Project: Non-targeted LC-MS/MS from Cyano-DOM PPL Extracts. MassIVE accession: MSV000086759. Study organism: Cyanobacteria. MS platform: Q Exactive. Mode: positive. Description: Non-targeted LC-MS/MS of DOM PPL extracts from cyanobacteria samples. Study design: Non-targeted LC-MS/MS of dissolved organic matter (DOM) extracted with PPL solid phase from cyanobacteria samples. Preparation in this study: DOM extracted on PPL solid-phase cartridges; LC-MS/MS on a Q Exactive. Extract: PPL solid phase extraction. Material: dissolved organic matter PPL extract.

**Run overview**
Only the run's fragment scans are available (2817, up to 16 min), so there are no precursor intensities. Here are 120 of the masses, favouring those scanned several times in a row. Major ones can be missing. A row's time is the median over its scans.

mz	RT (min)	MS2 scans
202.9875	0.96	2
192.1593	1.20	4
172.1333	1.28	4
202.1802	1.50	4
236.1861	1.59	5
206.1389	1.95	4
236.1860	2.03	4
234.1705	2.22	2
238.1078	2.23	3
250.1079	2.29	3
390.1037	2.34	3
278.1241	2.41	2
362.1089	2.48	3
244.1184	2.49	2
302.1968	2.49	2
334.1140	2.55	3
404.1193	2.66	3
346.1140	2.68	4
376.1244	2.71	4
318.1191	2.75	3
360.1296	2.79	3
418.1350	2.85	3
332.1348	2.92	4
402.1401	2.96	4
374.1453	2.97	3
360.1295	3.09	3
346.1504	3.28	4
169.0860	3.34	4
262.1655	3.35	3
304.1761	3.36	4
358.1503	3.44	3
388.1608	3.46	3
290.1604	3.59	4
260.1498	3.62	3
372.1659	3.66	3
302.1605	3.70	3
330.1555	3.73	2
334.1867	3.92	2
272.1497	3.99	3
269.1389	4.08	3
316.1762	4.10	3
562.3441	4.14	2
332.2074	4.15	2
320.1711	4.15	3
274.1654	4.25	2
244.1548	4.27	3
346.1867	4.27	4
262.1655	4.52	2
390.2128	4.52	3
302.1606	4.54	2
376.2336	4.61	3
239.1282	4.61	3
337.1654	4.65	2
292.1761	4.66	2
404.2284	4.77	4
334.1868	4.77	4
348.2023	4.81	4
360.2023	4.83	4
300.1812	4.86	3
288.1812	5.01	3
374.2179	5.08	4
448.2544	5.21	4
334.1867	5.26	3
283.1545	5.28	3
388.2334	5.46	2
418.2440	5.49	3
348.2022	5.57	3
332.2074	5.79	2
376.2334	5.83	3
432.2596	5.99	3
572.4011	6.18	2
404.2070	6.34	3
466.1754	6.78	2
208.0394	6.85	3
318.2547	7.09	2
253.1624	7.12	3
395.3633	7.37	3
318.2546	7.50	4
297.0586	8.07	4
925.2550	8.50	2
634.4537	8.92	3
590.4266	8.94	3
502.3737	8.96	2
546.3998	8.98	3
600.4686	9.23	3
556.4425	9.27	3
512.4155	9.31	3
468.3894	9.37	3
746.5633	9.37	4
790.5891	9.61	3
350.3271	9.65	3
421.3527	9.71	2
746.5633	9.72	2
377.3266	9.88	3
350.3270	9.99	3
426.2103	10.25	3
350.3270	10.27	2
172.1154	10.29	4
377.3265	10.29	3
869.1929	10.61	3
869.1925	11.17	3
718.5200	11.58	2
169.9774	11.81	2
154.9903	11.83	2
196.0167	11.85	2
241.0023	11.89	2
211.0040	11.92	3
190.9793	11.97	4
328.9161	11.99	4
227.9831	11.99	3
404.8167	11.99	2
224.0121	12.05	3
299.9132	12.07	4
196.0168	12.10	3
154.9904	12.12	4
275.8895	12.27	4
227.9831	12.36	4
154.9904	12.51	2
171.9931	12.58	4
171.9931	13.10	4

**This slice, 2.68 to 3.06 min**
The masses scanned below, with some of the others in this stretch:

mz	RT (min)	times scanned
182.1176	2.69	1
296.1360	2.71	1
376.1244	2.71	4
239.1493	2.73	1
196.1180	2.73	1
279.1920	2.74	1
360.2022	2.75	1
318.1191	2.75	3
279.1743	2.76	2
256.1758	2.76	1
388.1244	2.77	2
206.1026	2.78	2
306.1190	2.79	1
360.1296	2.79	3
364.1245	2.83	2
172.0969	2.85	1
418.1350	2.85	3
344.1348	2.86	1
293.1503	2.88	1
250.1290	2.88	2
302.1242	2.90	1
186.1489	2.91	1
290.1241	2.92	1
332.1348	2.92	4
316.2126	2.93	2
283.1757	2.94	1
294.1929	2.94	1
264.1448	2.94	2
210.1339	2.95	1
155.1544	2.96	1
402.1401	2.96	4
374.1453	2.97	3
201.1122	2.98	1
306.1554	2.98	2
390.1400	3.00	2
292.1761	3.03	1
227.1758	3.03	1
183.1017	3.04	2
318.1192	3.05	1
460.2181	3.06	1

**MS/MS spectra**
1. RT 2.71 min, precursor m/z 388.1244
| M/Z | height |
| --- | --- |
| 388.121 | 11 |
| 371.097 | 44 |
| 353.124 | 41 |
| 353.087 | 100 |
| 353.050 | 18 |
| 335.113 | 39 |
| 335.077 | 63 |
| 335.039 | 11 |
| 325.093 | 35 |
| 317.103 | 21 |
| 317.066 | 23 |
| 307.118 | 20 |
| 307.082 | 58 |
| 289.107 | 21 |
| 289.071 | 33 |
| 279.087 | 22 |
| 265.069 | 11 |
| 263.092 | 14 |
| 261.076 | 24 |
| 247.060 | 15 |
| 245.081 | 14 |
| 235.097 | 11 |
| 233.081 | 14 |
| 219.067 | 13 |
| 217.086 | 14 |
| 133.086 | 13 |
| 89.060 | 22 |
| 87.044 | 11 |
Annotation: Ion C16H22NO10+, likely [M+NH4]+ of C16H18O10; structure open. Estimated probability 0.89.
Assigned peaks:
  388.121 precursor
  371.097 C16H19O10+
  353.087 C16H17O9+
  335.077 C16H15O8+
  325.093 C15H17O8+
  317.066 C16H13O7+
  307.082 C15H15O7+
  289.071 C15H13O6+
  279.087 C14H15O6+
  263.092 C14H15O5+
  261.076 C14H13O5+
  247.060 C13H11O5+
  245.081 C14H13O4+
  235.097 C13H15O4+
  233.081 C13H13O4+
  217.086 C13H13O3+
  133.086 C6H13O3+
  89.060 C4H9O2+
  87.044 C4H7O2+

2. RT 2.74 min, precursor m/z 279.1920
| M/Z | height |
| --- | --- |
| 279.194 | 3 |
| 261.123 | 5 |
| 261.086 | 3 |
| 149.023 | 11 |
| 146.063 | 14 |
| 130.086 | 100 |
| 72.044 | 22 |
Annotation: Best ion formula, uncertain: C12H27N2O5+. This ion alone may not settle the call. Estimated probability 0.51.
Assigned peaks:
  279.194 precursor
  130.086 C6H12NO2+
  72.044 C3H6NO+

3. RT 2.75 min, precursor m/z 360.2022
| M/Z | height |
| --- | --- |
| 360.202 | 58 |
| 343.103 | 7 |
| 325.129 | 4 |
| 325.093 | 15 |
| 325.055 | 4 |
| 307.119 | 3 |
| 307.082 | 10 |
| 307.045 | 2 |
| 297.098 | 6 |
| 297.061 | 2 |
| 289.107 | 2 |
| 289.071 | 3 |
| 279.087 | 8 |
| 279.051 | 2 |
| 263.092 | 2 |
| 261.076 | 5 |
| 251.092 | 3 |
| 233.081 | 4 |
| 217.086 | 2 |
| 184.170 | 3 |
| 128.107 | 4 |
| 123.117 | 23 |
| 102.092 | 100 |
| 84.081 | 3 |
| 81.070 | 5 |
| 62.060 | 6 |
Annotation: Ion C17H30NO7+, likely [M+H]+ of C17H29NO7; structure open. Estimated probability 0.87.
Assigned peaks:
  360.202 precursor
  123.117 C9H15+
  102.092 C5H12NO+
  81.070 C6H9+
  62.060 C2H8NO+

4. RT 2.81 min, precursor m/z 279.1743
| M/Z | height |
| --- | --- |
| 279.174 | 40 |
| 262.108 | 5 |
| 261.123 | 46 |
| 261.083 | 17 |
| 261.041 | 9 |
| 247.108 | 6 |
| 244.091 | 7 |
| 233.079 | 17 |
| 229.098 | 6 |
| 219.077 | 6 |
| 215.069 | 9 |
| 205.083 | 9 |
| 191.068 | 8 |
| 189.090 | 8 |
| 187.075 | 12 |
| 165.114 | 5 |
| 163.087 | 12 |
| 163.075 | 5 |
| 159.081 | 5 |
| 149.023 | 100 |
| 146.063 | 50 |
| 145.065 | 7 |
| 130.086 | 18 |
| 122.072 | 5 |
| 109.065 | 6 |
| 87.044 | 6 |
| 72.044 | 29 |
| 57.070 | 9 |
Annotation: By mass alone: 109.065 C7H9O+, 87.044 C4H7O2+, 72.044 C3H6NO+, 57.070 C4H9+.

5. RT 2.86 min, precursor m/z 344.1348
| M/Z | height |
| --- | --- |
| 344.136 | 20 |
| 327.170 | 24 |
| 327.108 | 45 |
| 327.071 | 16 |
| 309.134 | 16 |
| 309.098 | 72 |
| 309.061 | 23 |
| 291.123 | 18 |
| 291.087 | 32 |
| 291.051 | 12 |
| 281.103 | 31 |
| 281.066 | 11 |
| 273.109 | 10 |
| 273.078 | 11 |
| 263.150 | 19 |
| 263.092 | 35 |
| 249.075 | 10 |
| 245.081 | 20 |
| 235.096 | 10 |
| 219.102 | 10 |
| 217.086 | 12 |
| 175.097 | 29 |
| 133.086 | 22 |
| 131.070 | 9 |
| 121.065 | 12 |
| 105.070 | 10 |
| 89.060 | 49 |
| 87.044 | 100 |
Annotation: Composition C15H22NO8+; not identified further. Estimated probability 1.00.
Assigned peaks:
  344.136 precursor
  327.108 C15H19O8+
  309.098 C15H17O7+
  291.087 C15H15O6+
  281.103 C14H17O6+
  281.066 C13H13O7+
  263.092 C14H15O5+
  249.075 C13H13O5+
  245.081 C14H13O4+
  235.096 C13H15O4+
  219.102 C13H15O3+
  217.086 C13H13O3+
  175.097 C8H15O4+
  133.086 C6H13O3+
  131.070 C6H11O3+
  121.065 C8H9O+
  105.070 C8H9+
  89.060 C4H9O2+
  87.044 C4H7O2+

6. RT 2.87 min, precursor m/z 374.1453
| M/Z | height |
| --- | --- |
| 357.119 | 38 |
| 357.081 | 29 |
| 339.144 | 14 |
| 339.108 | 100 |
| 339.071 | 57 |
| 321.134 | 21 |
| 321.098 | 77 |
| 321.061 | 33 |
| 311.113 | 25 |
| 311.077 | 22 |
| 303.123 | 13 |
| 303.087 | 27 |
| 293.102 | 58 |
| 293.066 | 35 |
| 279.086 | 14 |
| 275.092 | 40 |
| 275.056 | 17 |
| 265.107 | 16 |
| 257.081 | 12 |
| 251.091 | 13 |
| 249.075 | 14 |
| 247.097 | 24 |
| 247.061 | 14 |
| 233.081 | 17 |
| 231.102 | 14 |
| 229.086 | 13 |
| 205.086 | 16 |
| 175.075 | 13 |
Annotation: Composition C16H24NO9+; not identified further. Estimated probability 1.00.
Assigned peaks:
  357.119 C16H21O9+
  339.108 C16H19O8+
  321.098 C16H17O7+
  311.113 C15H19O7+
  311.077 C14H15O8+
  303.087 C16H15O6+
  293.102 C15H17O6+
  293.066 C14H13O7+
  279.086 C14H15O6+
  275.092 C15H15O5+
  275.056 C14H11O6+
  265.107 C14H17O5+
  257.081 C15H13O4+
  251.091 C13H15O5+
  249.075 C13H13O5+
  247.097 C14H15O4+
  247.061 C13H11O5+
  233.081 C13H13O4+
  231.102 C14H15O3+
  229.086 C14H13O3+
  205.086 C12H13O3+
  175.075 C11H11O2+

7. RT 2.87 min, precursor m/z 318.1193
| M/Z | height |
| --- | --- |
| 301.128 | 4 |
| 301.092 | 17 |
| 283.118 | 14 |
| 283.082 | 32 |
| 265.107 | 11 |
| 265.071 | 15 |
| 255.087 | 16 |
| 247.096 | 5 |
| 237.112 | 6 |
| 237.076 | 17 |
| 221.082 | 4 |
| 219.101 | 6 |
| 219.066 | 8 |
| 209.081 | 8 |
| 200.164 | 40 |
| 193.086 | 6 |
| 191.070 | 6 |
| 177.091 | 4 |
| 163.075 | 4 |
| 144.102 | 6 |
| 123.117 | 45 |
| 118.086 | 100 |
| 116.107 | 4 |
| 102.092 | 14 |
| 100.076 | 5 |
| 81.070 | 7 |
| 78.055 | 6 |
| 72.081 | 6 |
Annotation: Composition C13H20NO8+; not identified further. Estimated probability 0.91.
Assigned peaks:
  301.092 C13H17O8+
  283.082 C13H15O7+
  265.071 C13H13O6+
  255.087 C12H15O6+
  237.076 C12H13O5+
  221.082 C12H13O4+
  219.066 C12H11O4+
  209.081 C11H13O4+
  193.086 C11H13O3+
  191.070 C11H11O3+
  177.091 C11H13O2+
  163.075 C10H11O2+
  123.117 C9H15+
  81.070 C6H9+

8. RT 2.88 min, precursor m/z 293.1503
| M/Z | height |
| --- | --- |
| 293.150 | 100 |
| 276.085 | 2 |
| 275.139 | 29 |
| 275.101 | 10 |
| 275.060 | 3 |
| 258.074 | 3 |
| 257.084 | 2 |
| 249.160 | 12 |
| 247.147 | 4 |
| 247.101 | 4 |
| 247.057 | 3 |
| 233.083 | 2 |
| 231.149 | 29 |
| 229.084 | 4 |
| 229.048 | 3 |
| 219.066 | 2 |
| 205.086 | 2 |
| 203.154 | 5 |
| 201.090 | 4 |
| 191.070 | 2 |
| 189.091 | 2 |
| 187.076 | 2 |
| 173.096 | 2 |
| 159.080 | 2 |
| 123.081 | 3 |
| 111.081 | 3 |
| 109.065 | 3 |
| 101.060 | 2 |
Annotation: Ion C15H21N2O4+, likely [M+H]+ of C15H20N2O4; structure open. Estimated probability 0.76.
Assigned peaks:
  293.150 precursor
  275.139 C15H19N2O3+
  249.160 C14H21N2O2+
  231.149 C14H19N2O+
  219.066 C12H11O4+
  205.086 C12H13O3+
  203.154 C13H19N2+
  191.070 C11H11O3+
  189.091 C12H13O2+
  187.076 C12H11O2+
  173.096 C12H13O+
  159.080 C11H11O+
  123.081 C8H11O+
  111.081 C7H11O+
  109.065 C7H9O+
  101.060 C5H9O2+

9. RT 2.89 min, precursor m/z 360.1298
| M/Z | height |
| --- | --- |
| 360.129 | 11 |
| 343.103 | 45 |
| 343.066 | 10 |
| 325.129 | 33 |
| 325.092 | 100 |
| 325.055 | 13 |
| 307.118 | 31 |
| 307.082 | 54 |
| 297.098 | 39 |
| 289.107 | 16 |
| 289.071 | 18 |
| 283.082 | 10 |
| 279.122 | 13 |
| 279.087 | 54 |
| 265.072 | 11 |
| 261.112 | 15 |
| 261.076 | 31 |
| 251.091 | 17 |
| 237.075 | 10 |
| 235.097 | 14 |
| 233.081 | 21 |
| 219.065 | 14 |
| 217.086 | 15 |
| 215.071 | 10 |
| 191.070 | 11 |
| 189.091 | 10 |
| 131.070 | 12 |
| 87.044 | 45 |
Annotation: Ion C15H22NO9+, likely [M+NH4]+ of C15H18O9; structure open. Estimated probability 0.99.
Assigned peaks:
  360.129 precursor
  343.103 C15H19O9+
  325.092 C15H17O8+
  307.082 C15H15O7+
  297.098 C14H17O7+
  289.071 C15H13O6+
  283.082 C13H15O7+
  279.087 C14H15O6+
  265.072 C13H13O6+
  261.076 C14H13O5+
  251.091 C13H15O5+
  237.075 C12H13O5+
  235.097 C13H15O4+
  233.081 C13H13O4+
  219.065 C12H11O4+
  217.086 C13H13O3+
  215.071 C13H11O3+
  191.070 C11H11O3+
  189.091 C12H13O2+
  131.070 C6H11O3+
  87.044 C4H7O2+

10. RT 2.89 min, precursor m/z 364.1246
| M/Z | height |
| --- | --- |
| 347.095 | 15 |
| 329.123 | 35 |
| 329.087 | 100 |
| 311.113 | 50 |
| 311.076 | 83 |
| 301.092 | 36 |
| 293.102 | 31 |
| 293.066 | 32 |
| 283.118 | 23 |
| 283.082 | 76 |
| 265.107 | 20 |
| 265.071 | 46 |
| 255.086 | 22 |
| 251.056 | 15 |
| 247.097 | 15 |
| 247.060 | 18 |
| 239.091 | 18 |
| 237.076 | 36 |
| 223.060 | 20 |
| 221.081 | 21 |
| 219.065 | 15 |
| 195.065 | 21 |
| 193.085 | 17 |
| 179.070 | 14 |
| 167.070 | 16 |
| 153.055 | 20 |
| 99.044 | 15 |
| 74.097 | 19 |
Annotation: Ion C14H22NO10+, likely [M+NH4]+ of C14H18O10; structure open. Estimated probability 0.96.
Assigned peaks:
  329.087 C14H17O9+
  311.076 C14H15O8+
  301.092 C13H17O8+
  293.066 C14H13O7+
  283.082 C13H15O7+
  265.071 C13H13O6+
  255.086 C12H15O6+
  251.056 C12H11O6+
  247.060 C13H11O5+
  239.091 C12H15O5+
  237.076 C12H13O5+
  223.060 C11H11O5+
  221.081 C12H13O4+
  219.065 C12H11O4+
  195.065 C10H11O4+
  193.085 C11H13O3+
  179.070 C10H11O3+
  167.070 C9H11O3+
  153.055 C8H9O3+
  99.044 C5H7O2+

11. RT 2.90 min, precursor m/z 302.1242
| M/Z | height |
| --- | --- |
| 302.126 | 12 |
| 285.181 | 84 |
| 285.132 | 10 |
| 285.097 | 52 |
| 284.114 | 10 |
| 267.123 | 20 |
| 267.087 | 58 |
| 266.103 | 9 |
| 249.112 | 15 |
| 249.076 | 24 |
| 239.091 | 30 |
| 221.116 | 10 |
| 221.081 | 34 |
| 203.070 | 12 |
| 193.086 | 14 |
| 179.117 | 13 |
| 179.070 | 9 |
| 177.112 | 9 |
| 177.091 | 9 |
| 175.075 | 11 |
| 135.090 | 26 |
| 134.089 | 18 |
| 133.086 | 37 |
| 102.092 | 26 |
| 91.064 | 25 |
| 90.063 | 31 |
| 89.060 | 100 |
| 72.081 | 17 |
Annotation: Composition C13H20NO7+; not identified further. Estimated probability 0.99.
Assigned peaks:
  302.126 precursor
  285.097 C13H17O7+
  284.114 C13H18NO6+
  267.087 C13H15O6+
  266.103 C13H16NO5+
  249.076 C13H13O5+
  239.091 C12H15O5+
  221.081 C12H13O4+
  203.070 C12H11O3+
  193.086 C11H13O3+
  179.070 C10H11O3+
  177.112 C8H17O4+
  177.091 C11H13O2+
  175.075 C11H11O2+
  133.086 C6H13O3+
  89.060 C4H9O2+

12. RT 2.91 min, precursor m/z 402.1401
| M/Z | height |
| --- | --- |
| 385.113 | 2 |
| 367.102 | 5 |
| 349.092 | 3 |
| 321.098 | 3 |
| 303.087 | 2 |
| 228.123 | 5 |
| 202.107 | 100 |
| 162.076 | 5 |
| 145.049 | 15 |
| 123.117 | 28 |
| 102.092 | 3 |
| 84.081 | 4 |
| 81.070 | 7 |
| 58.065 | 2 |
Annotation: Best ion formula, uncertain: C17H24NO10+. Estimated probability 0.70.
Assigned peaks:
  367.102 C17H19O9+
  228.123 C11H18NO4+
  202.107 C9H16NO4+
  162.076 C6H12NO4+
  145.049 C6H9O4+
  123.117 C9H15+
  81.070 C6H9+

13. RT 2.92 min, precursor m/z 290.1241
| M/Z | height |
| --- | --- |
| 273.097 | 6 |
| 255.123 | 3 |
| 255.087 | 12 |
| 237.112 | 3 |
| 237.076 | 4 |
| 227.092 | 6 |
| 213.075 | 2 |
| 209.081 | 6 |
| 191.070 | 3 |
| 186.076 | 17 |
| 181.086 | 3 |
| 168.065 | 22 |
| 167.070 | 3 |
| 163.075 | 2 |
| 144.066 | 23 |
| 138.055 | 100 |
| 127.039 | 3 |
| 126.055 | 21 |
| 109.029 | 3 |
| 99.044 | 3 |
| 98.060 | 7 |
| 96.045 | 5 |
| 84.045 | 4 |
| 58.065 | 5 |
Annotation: Composition C12H20NO7+; not identified further. Estimated probability 1.00. Class: Organooxygen compounds.
Assigned peaks:
  273.097 C12H17O7+
  255.087 C12H15O6+
  237.076 C12H13O5+
  227.092 C11H15O5+
  209.081 C11H13O4+
  186.076 C8H12NO4+
  168.065 C8H10NO3+
  144.066 C6H10NO3+
  138.055 C7H8NO2+
  126.055 C6H8NO2+
  98.060 C5H8NO+
  96.045 C5H6NO+
  58.065 C3H8N+

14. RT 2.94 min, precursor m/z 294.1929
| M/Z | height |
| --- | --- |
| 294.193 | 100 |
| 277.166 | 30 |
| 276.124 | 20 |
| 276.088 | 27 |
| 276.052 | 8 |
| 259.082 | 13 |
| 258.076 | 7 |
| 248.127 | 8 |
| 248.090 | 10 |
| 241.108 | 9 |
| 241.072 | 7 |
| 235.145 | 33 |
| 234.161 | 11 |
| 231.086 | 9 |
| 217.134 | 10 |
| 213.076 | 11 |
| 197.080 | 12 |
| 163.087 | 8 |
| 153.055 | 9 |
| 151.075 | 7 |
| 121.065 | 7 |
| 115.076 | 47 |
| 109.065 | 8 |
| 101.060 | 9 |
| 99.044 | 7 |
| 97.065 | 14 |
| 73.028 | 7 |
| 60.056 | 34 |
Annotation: Neutral losses: NH3 to 277.166. By mass alone: 115.076 C6H11O2+, 101.060 C5H9O2+, 73.028 C3H5O2+.

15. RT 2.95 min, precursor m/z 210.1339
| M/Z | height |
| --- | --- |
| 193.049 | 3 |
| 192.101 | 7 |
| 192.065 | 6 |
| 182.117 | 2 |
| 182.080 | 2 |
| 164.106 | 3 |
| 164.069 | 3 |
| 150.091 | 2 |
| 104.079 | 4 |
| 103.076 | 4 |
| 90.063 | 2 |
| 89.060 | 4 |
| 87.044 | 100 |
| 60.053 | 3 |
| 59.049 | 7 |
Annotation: Ion C8H20NO5+, likely [M+NH4]+ of C8H16O5; structure open. Estimated probability 0.96.
Assigned peaks:
  89.060 C4H9O2+
  87.044 C4H7O2+
  59.049 C3H7O+
Ranked candidates for C8H16O5 [M+NH4]+:
  28% 2-[2-(2-hydroxyethoxy)ethoxy]ethyl acetate, CC(=O)OCCOCCOCCO
  72% other

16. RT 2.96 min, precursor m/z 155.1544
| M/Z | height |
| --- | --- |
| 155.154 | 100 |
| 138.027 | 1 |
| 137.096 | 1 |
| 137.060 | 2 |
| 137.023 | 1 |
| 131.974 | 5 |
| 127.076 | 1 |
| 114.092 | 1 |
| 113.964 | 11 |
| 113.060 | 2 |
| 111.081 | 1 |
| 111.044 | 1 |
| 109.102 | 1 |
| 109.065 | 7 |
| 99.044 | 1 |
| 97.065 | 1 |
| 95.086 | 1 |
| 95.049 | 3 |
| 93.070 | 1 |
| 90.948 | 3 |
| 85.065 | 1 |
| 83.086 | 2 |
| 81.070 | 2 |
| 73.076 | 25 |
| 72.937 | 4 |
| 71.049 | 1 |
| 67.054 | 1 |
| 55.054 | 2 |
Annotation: Ion C9H19N2+, likely [M+H]+ of C9H18N2; structure open.

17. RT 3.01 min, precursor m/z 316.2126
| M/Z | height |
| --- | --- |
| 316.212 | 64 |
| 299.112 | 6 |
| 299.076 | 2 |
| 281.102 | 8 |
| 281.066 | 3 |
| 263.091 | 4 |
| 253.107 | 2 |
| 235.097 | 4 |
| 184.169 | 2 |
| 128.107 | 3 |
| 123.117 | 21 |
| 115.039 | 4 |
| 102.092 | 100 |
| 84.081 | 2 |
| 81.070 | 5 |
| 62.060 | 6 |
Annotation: Ion C16H30NO5+, likely [M+H]+ of C16H29NO5; structure open. Estimated probability 0.88.
Assigned peaks:
  316.212 precursor
  123.117 C9H15+
  102.092 C5H12NO+
  81.070 C6H9+
  62.060 C2H8NO+

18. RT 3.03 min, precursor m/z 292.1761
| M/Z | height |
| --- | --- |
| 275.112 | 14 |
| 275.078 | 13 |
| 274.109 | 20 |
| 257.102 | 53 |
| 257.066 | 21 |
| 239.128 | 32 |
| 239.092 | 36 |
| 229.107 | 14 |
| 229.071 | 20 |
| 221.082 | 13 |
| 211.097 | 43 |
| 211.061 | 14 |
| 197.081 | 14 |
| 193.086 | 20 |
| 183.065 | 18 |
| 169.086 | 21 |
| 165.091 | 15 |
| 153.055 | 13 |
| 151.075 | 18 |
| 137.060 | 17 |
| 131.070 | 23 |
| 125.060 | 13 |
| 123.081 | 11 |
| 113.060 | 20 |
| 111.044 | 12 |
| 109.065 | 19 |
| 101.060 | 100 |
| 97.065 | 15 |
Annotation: Best ion formula, uncertain: C13H26NO6+. Estimated probability 0.67.
Assigned peaks:
  239.128 C13H19O4+
  229.107 C11H17O5+
  211.097 C11H15O4+
  197.081 C10H13O4+
  193.086 C11H13O3+
  165.091 C10H13O2+
  153.055 C8H9O3+
  151.075 C9H11O2+
  137.060 C8H9O2+
  131.070 C6H11O3+
  125.060 C7H9O2+
  123.081 C8H11O+
  113.060 C6H9O2+
  111.044 C6H7O2+
  109.065 C7H9O+
  101.060 C5H9O2+
  97.065 C6H9O+

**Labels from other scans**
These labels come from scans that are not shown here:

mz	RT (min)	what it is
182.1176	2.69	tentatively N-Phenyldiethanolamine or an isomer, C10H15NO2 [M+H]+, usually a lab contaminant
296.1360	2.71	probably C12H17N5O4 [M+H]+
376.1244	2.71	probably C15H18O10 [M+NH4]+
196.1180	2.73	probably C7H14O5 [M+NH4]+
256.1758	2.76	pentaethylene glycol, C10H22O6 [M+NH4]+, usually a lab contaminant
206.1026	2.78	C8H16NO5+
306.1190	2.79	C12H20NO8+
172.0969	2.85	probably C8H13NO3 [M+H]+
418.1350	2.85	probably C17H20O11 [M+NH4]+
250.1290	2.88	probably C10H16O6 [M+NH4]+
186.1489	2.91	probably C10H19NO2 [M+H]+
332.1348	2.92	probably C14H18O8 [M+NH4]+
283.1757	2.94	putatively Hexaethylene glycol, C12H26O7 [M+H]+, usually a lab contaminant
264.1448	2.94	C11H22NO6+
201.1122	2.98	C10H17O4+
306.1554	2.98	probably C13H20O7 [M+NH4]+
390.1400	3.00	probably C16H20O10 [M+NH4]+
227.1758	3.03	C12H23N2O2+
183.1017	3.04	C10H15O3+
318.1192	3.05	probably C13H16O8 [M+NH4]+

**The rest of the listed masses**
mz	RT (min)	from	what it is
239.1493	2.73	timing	probably [M+H]+ of the molecule that gives 256.1758 (pentaethylene glycol), usually a lab contaminant
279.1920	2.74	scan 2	tentatively C12H27N2O5+
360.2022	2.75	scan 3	probably C17H29NO7 [M+H]+
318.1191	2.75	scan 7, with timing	C13H20NO8+, though it may just be [M+Na]+ of the molecule that gives 296.1360 (C12H17N5O4)
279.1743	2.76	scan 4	unlabelled
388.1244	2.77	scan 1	probably C16H18O10 [M+NH4]+
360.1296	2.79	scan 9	probably C15H18O9 [M+NH4]+
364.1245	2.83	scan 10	probably C14H18O10 [M+NH4]+
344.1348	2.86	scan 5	C15H22NO8+
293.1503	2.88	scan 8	probably C15H20N2O4 [M+H]+
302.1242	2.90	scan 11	C13H20NO7+
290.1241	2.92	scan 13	C12H20NO7+
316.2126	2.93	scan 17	probably C16H29NO5 [M+H]+
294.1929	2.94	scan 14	unlabelled
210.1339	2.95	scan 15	probably C8H16O5 [M+NH4]+
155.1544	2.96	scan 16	probably C9H18N2 [M+H]+
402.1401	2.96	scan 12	tentatively C17H24NO10+
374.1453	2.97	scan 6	C16H24NO9+
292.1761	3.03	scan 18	tentatively C13H26NO6+, in a PEG-type series, so probably a contaminant
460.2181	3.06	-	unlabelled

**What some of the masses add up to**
- At 2.76 min, 2 masses probably come from one molecule, pentaethylene glycol (C10H22O6), usually a lab contaminant: 256.1758 [M+NH4]+ and 239.1493 [M+H]+.